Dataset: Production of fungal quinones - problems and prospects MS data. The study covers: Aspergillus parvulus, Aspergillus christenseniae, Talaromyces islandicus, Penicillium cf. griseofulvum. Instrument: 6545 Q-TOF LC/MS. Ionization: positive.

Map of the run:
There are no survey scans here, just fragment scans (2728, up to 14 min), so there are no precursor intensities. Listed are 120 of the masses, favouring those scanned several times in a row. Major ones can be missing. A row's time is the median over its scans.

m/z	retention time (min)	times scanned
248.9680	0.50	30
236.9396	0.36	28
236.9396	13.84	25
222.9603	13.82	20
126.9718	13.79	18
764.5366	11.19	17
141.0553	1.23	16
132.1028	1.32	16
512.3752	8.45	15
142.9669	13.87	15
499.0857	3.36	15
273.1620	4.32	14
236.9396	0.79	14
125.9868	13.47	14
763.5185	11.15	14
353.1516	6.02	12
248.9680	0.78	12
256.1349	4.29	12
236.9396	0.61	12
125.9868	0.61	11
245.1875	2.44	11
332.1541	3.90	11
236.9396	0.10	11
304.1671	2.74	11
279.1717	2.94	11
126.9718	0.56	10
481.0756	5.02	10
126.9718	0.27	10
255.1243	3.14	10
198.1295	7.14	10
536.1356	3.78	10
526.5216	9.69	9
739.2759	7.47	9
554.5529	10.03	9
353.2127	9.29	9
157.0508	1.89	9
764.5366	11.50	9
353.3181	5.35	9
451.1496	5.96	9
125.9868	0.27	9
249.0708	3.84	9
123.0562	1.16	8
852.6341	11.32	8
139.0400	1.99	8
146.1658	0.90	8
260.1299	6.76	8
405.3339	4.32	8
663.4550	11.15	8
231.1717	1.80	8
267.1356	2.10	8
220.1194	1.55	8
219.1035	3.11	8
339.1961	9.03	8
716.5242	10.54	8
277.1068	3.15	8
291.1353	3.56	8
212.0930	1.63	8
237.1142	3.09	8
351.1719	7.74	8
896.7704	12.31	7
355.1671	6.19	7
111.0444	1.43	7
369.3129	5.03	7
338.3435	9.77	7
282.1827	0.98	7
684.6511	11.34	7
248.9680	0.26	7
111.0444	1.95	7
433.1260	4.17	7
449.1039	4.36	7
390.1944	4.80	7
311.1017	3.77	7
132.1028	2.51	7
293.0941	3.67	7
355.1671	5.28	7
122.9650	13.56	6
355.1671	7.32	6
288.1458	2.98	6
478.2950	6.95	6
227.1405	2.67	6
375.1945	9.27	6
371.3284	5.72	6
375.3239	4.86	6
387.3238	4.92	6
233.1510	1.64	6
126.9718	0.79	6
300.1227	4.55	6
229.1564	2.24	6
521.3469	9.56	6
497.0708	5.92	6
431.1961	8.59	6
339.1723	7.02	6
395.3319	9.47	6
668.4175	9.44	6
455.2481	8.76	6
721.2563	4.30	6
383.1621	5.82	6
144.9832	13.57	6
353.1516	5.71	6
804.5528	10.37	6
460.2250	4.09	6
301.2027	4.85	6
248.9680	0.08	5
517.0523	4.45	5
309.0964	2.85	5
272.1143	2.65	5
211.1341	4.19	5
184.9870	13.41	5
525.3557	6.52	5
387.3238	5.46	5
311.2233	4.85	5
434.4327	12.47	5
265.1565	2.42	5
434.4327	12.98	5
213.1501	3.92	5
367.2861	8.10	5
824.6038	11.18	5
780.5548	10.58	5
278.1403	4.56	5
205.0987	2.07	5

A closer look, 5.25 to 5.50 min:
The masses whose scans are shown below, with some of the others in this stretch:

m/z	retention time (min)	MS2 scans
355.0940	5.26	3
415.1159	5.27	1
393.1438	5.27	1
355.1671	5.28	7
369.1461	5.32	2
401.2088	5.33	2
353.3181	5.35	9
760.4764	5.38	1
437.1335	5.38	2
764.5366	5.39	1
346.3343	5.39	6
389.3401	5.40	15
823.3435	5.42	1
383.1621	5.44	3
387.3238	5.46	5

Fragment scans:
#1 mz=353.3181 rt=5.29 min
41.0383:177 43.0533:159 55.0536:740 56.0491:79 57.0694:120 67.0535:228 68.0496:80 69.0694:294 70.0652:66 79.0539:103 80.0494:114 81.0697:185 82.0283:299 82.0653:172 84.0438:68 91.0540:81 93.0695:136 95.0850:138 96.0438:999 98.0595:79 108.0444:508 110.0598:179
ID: C21H41N2O2+; most likely C21H40N2O2 as [M+H]+. No structure assigned. This scan alone may not settle the call. Estimated probability 0.87.
Annotated peaks:
  m/z 110.0598 C6H8NO+
  m/z 108.0444 C6H6NO+
  m/z 98.0595 C5H8NO+
  m/z 96.0438 C5H6NO+
  m/z 95.0850 C7H11+
  m/z 93.0695 C7H9+
  m/z 91.0540 C7H7+
  m/z 84.0438 C4H6NO+
  m/z 82.0653 C5H8N+
  m/z 82.0283 C4H4NO+
  m/z 81.0697 C6H9+
  m/z 80.0494 C5H6N+
  m/z 79.0539 C6H7+
  m/z 70.0652 C4H8N+
  m/z 69.0694 C5H9+
  m/z 68.0496 C4H6N+
  m/z 67.0535 C5H7+
  m/z 57.0694 C4H9+
  m/z 56.0491 C3H6N+
  m/z 55.0536 C4H7+
  m/z 43.0533 C3H7+
  m/z 41.0383 C3H5+

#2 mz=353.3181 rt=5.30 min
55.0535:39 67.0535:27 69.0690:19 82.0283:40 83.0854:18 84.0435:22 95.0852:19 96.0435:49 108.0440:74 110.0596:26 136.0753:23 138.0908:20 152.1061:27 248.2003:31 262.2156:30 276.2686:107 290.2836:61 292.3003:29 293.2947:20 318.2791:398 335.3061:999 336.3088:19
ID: C21H41N2O2+; most likely C21H40N2O2 as [M+H]+. No structure assigned. Estimated probability 0.94.
Annotated peaks:
  m/z 335.3061 C21H39N2O+ (loss of H2O)
  m/z 318.2791 C21H36NO+ (loss of H2O + NH3)
  m/z 290.2836 C20H36N+ (loss of CH5NO2)
  m/z 276.2686 C19H34N+ (loss of C2H7NO2)
  m/z 108.0440 C6H6NO+
  m/z 96.0435 C5H6NO+

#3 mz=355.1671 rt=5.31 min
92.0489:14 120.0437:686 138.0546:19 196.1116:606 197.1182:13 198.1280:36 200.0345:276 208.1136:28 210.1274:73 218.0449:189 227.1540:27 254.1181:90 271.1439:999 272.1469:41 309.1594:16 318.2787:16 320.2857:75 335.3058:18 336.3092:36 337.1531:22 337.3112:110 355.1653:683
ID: C20H23N2O4+; most likely C20H22N2O4 as [M+H]+. No structure assigned. Estimated probability 0.93.
Annotated peaks:
  m/z 355.1653 C20H23N2O4+ (precursor)
  m/z 271.1439 C16H19N2O2+ (loss of C4H4O2)
  m/z 254.1181 C16H16NO2+
  m/z 218.0449 C11H8NO4+
  m/z 210.1274 C15H16N+
  m/z 200.0345 C11H6NO3+
  m/z 196.1116 C14H14N+
  m/z 120.0437 C7H6NO+

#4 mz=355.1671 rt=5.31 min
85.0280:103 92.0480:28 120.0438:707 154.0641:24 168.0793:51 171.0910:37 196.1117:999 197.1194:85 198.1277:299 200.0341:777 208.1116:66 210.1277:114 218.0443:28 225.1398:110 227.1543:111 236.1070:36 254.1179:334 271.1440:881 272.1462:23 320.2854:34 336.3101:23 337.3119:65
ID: C20H23N2O4+; most likely C20H22N2O4 as [M+H]+. No structure assigned. Estimated probability 0.96.
Annotated peaks:
  m/z 271.1440 C16H19N2O2+ (loss of C4H4O2)
  m/z 254.1179 C16H16NO2+
  m/z 227.1543 C15H19N2+
  m/z 210.1277 C15H16N+
  m/z 208.1116 C15H14N+
  m/z 200.0341 C11H6NO3+
  m/z 198.1277 C14H16N+
  m/z 196.1117 C14H14N+
  m/z 120.0438 C7H6NO+
  m/z 85.0280 C4H5O2+

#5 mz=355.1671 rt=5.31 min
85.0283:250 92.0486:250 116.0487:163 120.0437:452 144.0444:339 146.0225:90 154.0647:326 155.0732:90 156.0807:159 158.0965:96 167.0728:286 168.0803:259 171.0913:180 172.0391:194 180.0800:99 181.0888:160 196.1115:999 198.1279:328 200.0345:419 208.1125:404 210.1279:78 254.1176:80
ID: C20H23N2O4+; most likely C20H22N2O4 as [M+H]+. No structure assigned. Estimated probability 0.96.
Annotated peaks:
  m/z 254.1176 C16H16NO2+
  m/z 210.1279 C15H16N+
  m/z 208.1125 C15H14N+
  m/z 200.0345 C11H6NO3+
  m/z 198.1279 C14H16N+
  m/z 196.1115 C14H14N+
  m/z 181.0888 C13H11N+•
  m/z 180.0800 C13H10N+
  m/z 172.0391 C10H6NO2+
  m/z 171.0913 C11H11N2+
  m/z 168.0803 C12H10N+
  m/z 167.0728 C12H9N+•
  m/z 158.0965 C11H12N+
  m/z 156.0807 C11H10N+
  m/z 154.0647 C11H8N+
  m/z 144.0444 C9H6NO+
  m/z 120.0437 C7H6NO+
  m/z 116.0487 C8H6N+
  m/z 92.0486 C6H6N+
  m/z 85.0283 C4H5O2+

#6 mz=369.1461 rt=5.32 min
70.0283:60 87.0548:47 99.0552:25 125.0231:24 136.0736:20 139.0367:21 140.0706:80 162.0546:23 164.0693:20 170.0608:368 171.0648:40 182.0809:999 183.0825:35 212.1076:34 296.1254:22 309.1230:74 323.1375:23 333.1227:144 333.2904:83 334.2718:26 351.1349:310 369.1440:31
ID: C20H21N2O5+; most likely C20H20N2O5 as [M+H]+. No structure assigned. Estimated probability 0.92.
Annotated peaks:
  m/z 369.1440 C20H21N2O5+ (precursor)
  m/z 351.1349 C20H19N2O4+ (loss of H2O)
  m/z 333.1227 C20H17N2O3+ (loss of 2 H2O)
  m/z 309.1230 C18H17N2O3+ (loss of C2H4O2)
  m/z 182.0809 C9H12NO3+
  m/z 140.0706 C7H10NO2+
  m/z 87.0548 C3H7N2O+
  m/z 70.0283 C3H4NO+

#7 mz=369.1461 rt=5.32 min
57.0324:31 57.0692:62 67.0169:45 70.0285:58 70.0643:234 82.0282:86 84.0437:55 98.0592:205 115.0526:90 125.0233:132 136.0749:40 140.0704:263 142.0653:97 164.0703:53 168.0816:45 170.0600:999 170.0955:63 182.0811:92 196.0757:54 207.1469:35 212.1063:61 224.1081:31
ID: C20H21N2O5+; most likely C20H20N2O5 as [M+H]+. No structure assigned. This scan alone may not settle the call. Estimated probability 0.91.
Annotated peaks:
  m/z 212.1063 C14H14NO+
  m/z 196.0757 C13H10NO+
  m/z 182.0811 C9H12NO3+
  m/z 170.0955 C12H12N+
  m/z 170.0600 C11H8NO+
  m/z 164.0703 C9H10NO2+
  m/z 142.0653 C10H8N+
  m/z 140.0704 C7H10NO2+
  m/z 136.0749 C8H10NO+
  m/z 125.0233 C6H5O3+
  m/z 98.0592 C5H8NO+
  m/z 84.0437 C4H6NO+
  m/z 82.0282 C4H4NO+
  m/z 70.0643 C4H8N+
  m/z 70.0285 C3H4NO+
  m/z 67.0169 C4H3O+
  m/z 57.0692 C4H9+

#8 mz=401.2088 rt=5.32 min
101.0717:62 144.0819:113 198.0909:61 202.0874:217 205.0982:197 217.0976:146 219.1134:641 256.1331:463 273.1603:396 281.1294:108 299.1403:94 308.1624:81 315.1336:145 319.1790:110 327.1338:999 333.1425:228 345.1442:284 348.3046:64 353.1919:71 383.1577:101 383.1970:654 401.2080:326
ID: Best ion formula, uncertain: C22H29N2O5+. Estimated probability 0.53.
Annotated peaks:
  m/z 401.2080 C22H29N2O5+ (precursor)
  m/z 383.1970 C22H27N2O4+ (loss of H2O)
  m/z 345.1442 C18H21N2O5+ (loss of C4H8)
  m/z 333.1425 C17H21N2O5+ (loss of C5H8)
  m/z 327.1338 C18H19N2O4+ (loss of C4H10O)
  m/z 319.1790 C21H23N2O+
  m/z 315.1336 C17H19N2O4+ (loss of C5H10O)
  m/z 308.1624 C20H22NO2+ (loss of C2H7NO3)
  m/z 273.1603 C16H21N2O2+
  m/z 256.1331 C16H18NO2+
  m/z 219.1134 C12H15N2O2+
  m/z 217.0976 C12H13N2O2+
  m/z 198.0909 C13H12NO+

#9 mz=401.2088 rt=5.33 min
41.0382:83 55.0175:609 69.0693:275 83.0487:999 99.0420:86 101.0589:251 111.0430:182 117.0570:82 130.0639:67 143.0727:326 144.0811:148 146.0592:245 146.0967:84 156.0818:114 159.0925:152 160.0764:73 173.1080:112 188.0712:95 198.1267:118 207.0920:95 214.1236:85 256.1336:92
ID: Losses from the precursor: C8H13NO5 to 198.1267. Low-mass fragments fit 146.0967 C10H12N+, 144.0811 C10H10N+, 130.0639 C9H8N+, 69.0693 C5H9+, 55.0175 C3H3O+, 41.0382 C3H5+.

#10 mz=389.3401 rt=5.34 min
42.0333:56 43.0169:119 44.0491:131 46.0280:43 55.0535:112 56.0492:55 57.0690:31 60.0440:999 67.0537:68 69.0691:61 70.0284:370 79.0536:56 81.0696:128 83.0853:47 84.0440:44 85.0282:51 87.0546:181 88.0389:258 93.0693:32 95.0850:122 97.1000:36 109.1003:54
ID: C21H45N2O4+; most likely C21H44N2O4 as [M+H]+. No structure assigned. Estimated probability 0.94.
Annotated peaks:
  m/z 109.1003 C8H13+
  m/z 95.0850 C7H11+
  m/z 88.0389 C3H6NO2+
  m/z 87.0546 C3H7N2O+
  m/z 85.0282 C4H5O2+
  m/z 84.0440 C4H6NO+
  m/z 83.0853 C6H11+
  m/z 81.0696 C6H9+
  m/z 79.0536 C6H7+
  m/z 70.0284 C3H4NO+
  m/z 69.0691 C5H9+
  m/z 67.0537 C5H7+
  m/z 60.0440 C2H6NO+
  m/z 56.0492 C3H6N+
  m/z 55.0535 C4H7+
  m/z 46.0280 CH4NO+
  m/z 44.0491 C2H6N+
  m/z 43.0169 C2H3O+
  m/z 42.0333 C2H4N+

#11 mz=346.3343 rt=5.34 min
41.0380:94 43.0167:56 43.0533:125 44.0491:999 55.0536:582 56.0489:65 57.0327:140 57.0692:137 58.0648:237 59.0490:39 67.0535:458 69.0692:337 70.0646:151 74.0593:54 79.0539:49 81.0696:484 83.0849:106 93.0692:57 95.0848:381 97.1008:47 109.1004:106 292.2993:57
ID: C20H44NO3+; most likely C20H43NO3 as [M+H]+. No structure assigned. Estimated probability 0.98.
Annotated peaks:
  m/z 292.2993 C20H38N+ (loss of 3 H2O)
  m/z 109.1004 C8H13+
  m/z 97.1008 C7H13+
  m/z 95.0848 C7H11+
  m/z 93.0692 C7H9+
  m/z 83.0849 C6H11+
  m/z 81.0696 C6H9+
  m/z 79.0539 C6H7+
  m/z 74.0593 C3H8NO+
  m/z 70.0646 C4H8N+
  m/z 69.0692 C5H9+
  m/z 67.0535 C5H7+
  m/z 58.0648 C3H8N+
  m/z 57.0692 C4H9+
  m/z 57.0327 C3H5O+
  m/z 56.0489 C3H6N+
  m/z 55.0536 C4H7+
  m/z 44.0491 C2H6N+
  m/z 43.0533 C3H7+
  m/z 43.0167 C2H3O+
  m/z 41.0380 C3H5+

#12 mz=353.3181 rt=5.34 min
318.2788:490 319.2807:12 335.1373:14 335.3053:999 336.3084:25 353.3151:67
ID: C21H41N2O2+; most likely C21H40N2O2 as [M+H]+. No structure assigned. Estimated probability 0.85.
Annotated peaks:
  m/z 353.3151 C21H41N2O2+ (precursor)
  m/z 335.3053 C21H39N2O+ (loss of H2O)
  m/z 318.2788 C21H36NO+ (loss of H2O + NH3)

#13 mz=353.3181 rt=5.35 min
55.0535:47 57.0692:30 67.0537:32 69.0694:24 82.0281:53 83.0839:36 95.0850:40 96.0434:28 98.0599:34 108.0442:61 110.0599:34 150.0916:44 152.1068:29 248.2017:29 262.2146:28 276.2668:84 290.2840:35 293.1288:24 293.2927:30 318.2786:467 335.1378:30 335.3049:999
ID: C21H41N2O2+; most likely C21H40N2O2 as [M+H]+. No structure assigned. Estimated probability 0.81.
Annotated peaks:
  m/z 335.3049 C21H39N2O+ (loss of H2O)
  m/z 318.2786 C21H36NO+ (loss of H2O + NH3)
  m/z 276.2668 C19H34N+ (loss of C2H7NO2)
  m/z 150.0916 C9H12NO+
  m/z 108.0442 C6H6NO+
  m/z 95.0850 C7H11+
  m/z 82.0281 C4H4NO+
  m/z 55.0535 C4H7+

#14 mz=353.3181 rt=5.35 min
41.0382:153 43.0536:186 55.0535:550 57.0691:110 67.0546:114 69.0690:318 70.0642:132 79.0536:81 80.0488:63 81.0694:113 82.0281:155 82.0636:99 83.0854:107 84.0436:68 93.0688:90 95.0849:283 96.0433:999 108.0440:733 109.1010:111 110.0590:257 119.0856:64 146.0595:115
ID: C21H41N2O2+; most likely C21H40N2O2 as [M+H]+. No structure assigned. This scan alone may not settle the call. Estimated probability 0.87.
Annotated peaks:
  m/z 119.0856 C9H11+
  m/z 110.0590 C6H8NO+
  m/z 109.1010 C8H13+
  m/z 108.0440 C6H6NO+
  m/z 96.0433 C5H6NO+
  m/z 95.0849 C7H11+
  m/z 93.0688 C7H9+
  m/z 84.0436 C4H6NO+
  m/z 83.0854 C6H11+
  m/z 82.0281 C4H4NO+
  m/z 81.0694 C6H9+
  m/z 80.0488 C5H6N+
  m/z 79.0536 C6H7+
  m/z 70.0642 C4H8N+
  m/z 69.0690 C5H9+
  m/z 67.0546 C5H7+
  m/z 57.0691 C4H9+
  m/z 55.0535 C4H7+
  m/z 43.0536 C3H7+
  m/z 41.0382 C3H5+

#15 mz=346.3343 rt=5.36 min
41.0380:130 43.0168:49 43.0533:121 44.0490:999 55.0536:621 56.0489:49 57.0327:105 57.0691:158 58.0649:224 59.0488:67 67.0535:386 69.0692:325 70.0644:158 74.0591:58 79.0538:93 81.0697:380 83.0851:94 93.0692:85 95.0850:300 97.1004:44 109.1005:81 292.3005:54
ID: C20H44NO3+; most likely C20H43NO3 as [M+H]+. No structure assigned. Estimated probability 0.98.
Annotated peaks:
  m/z 292.3005 C20H38N+ (loss of 3 H2O)
  m/z 109.1005 C8H13+
  m/z 97.1004 C7H13+
  m/z 95.0850 C7H11+
  m/z 93.0692 C7H9+
  m/z 83.0851 C6H11+
  m/z 81.0697 C6H9+
  m/z 79.0538 C6H7+
  m/z 74.0591 C3H8NO+
  m/z 70.0644 C4H8N+
  m/z 69.0692 C5H9+
  m/z 67.0535 C5H7+
  m/z 59.0488 C3H7O+
  m/z 58.0649 C3H8N+
  m/z 57.0691 C4H9+
  m/z 57.0327 C3H5O+
  m/z 56.0489 C3H6N+
  m/z 55.0536 C4H7+
  m/z 44.0490 C2H6N+
  m/z 43.0533 C3H7+
  m/z 43.0168 C2H3O+
  m/z 41.0380 C3H5+

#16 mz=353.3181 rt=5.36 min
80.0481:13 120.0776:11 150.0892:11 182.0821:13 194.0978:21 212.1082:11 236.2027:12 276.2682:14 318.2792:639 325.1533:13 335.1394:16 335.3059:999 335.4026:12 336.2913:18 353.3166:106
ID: C21H41N2O2+; most likely C21H40N2O2 as [M+H]+. No structure assigned. Estimated probability 0.85.
Annotated peaks:
  m/z 353.3166 C21H41N2O2+ (precursor)
  m/z 335.3059 C21H39N2O+ (loss of H2O)
  m/z 318.2792 C21H36NO+ (loss of H2O + NH3)

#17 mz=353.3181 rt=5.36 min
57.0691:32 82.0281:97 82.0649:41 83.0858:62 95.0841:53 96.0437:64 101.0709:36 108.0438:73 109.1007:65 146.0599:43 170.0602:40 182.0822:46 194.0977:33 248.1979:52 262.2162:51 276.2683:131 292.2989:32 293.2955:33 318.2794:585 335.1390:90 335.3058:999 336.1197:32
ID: C21H41N2O2+; most likely C21H40N2O2 as [M+H]+. No structure assigned. Estimated probability 0.91.
Annotated peaks:
  m/z 335.3058 C21H39N2O+ (loss of H2O)
  m/z 318.2794 C21H36NO+ (loss of H2O + NH3)
  m/z 276.2683 C19H34N+ (loss of C2H7NO2)
  m/z 109.1007 C8H13+
  m/z 108.0438 C6H6NO+
  m/z 96.0437 C5H6NO+
  m/z 83.0858 C6H11+
  m/z 82.0649 C5H8N+
  m/z 82.0281 C4H4NO+

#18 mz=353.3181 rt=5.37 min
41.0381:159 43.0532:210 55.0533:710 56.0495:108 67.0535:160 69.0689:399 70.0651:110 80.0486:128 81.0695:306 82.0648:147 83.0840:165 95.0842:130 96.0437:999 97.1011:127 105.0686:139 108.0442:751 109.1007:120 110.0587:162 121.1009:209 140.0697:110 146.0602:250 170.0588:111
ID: C21H41N2O2+; most likely C21H40N2O2 as [M+H]+. No structure assigned. This scan alone may not settle the call. Estimated probability 0.87.
Annotated peaks:
  m/z 140.0697 C7H10NO2+
  m/z 121.1009 C9H13+
  m/z 109.1007 C8H13+
  m/z 108.0442 C6H6NO+
  m/z 105.0686 C8H9+
  m/z 97.1011 C7H13+
  m/z 96.0437 C5H6NO+
  m/z 82.0648 C5H8N+
  m/z 81.0695 C6H9+
  m/z 80.0486 C5H6N+
  m/z 70.0651 C4H8N+
  m/z 69.0689 C5H9+
  m/z 67.0535 C5H7+
  m/z 56.0495 C3H6N+
  m/z 55.0533 C4H7+
  m/z 43.0532 C3H7+
  m/z 41.0381 C3H5+

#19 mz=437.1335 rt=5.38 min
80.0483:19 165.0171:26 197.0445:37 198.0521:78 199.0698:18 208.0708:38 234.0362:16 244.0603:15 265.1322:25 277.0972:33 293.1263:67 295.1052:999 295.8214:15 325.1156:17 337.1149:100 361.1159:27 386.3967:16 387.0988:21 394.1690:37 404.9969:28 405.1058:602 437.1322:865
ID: C21H22N2NaO7+; most likely C21H22N2O7 as [M+Na]+. No structure assigned. Estimated probability 0.94.
Annotated peaks:
  m/z 437.1322 C21H22N2NaO7+ (precursor)
  m/z 405.1058 C20H18N2NaO6+ (loss of CH4O)
  m/z 337.1149 C17H18N2NaO4+
  m/z 198.0521 C10H9NNaO2+

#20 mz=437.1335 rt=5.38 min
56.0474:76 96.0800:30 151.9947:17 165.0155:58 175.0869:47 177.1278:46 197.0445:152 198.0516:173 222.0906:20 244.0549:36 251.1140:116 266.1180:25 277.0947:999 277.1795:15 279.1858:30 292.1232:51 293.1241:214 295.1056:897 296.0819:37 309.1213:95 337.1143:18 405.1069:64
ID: C21H22N2NaO7+; most likely C21H22N2O7 as [M+Na]+. No structure assigned. Estimated probability 0.86.
Annotated peaks:
  m/z 405.1069 C20H18N2NaO6+ (loss of CH4O)
  m/z 293.1241 C16H18N2NaO2+
  m/z 277.0947 C15H14N2NaO2+
  m/z 251.1140 C14H16N2NaO+
  m/z 198.0516 C10H9NNaO2+
  m/z 197.0445 C9H9O5+
  m/z 177.1278 C12H17O+
  m/z 175.0869 C10H11N2O+
  m/z 165.0155 C6H6NaO4+

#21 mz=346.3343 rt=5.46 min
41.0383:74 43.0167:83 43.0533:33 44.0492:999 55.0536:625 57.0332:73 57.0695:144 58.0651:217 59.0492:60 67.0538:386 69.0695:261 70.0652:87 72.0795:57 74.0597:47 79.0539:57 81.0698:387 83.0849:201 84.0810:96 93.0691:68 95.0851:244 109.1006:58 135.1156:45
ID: C20H44NO3+; most likely C20H43NO3 as [M+H]+. No structure assigned. Estimated probability 0.98.
Annotated peaks:
  m/z 135.1156 C10H15+
  m/z 109.1006 C8H13+
  m/z 95.0851 C7H11+
  m/z 93.0691 C7H9+
  m/z 84.0810 C5H10N+
  m/z 83.0849 C6H11+
  m/z 81.0698 C6H9+
  m/z 79.0539 C6H7+
  m/z 74.0597 C3H8NO+
  m/z 70.0652 C4H8N+
  m/z 69.0695 C5H9+
  m/z 67.0538 C5H7+
  m/z 59.0492 C3H7O+
  m/z 58.0651 C3H8N+
  m/z 57.0695 C4H9+
  m/z 57.0332 C3H5O+
  m/z 55.0536 C4H7+
  m/z 44.0492 C2H6N+
  m/z 41.0383 C3H5+

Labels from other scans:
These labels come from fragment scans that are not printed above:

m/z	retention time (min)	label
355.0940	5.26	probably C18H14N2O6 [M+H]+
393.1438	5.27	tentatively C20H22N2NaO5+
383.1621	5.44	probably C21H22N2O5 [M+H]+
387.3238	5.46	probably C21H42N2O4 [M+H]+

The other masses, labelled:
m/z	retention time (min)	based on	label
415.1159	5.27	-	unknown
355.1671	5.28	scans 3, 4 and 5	probably C20H22N2O4 [M+H]+
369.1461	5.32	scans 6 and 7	probably C20H20N2O5 [M+H]+
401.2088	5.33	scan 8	tentatively C22H29N2O5+
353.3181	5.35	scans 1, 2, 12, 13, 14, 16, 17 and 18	probably C21H40N2O2 [M+H]+
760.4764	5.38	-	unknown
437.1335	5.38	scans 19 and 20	probably C21H22N2O7 [M+Na]+
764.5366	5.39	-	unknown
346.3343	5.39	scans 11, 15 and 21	probably C20H43NO3 [M+H]+
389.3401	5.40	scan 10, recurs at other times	probably C21H44N2O4 [M+H]+ (perhaps background, or a peak's tail)
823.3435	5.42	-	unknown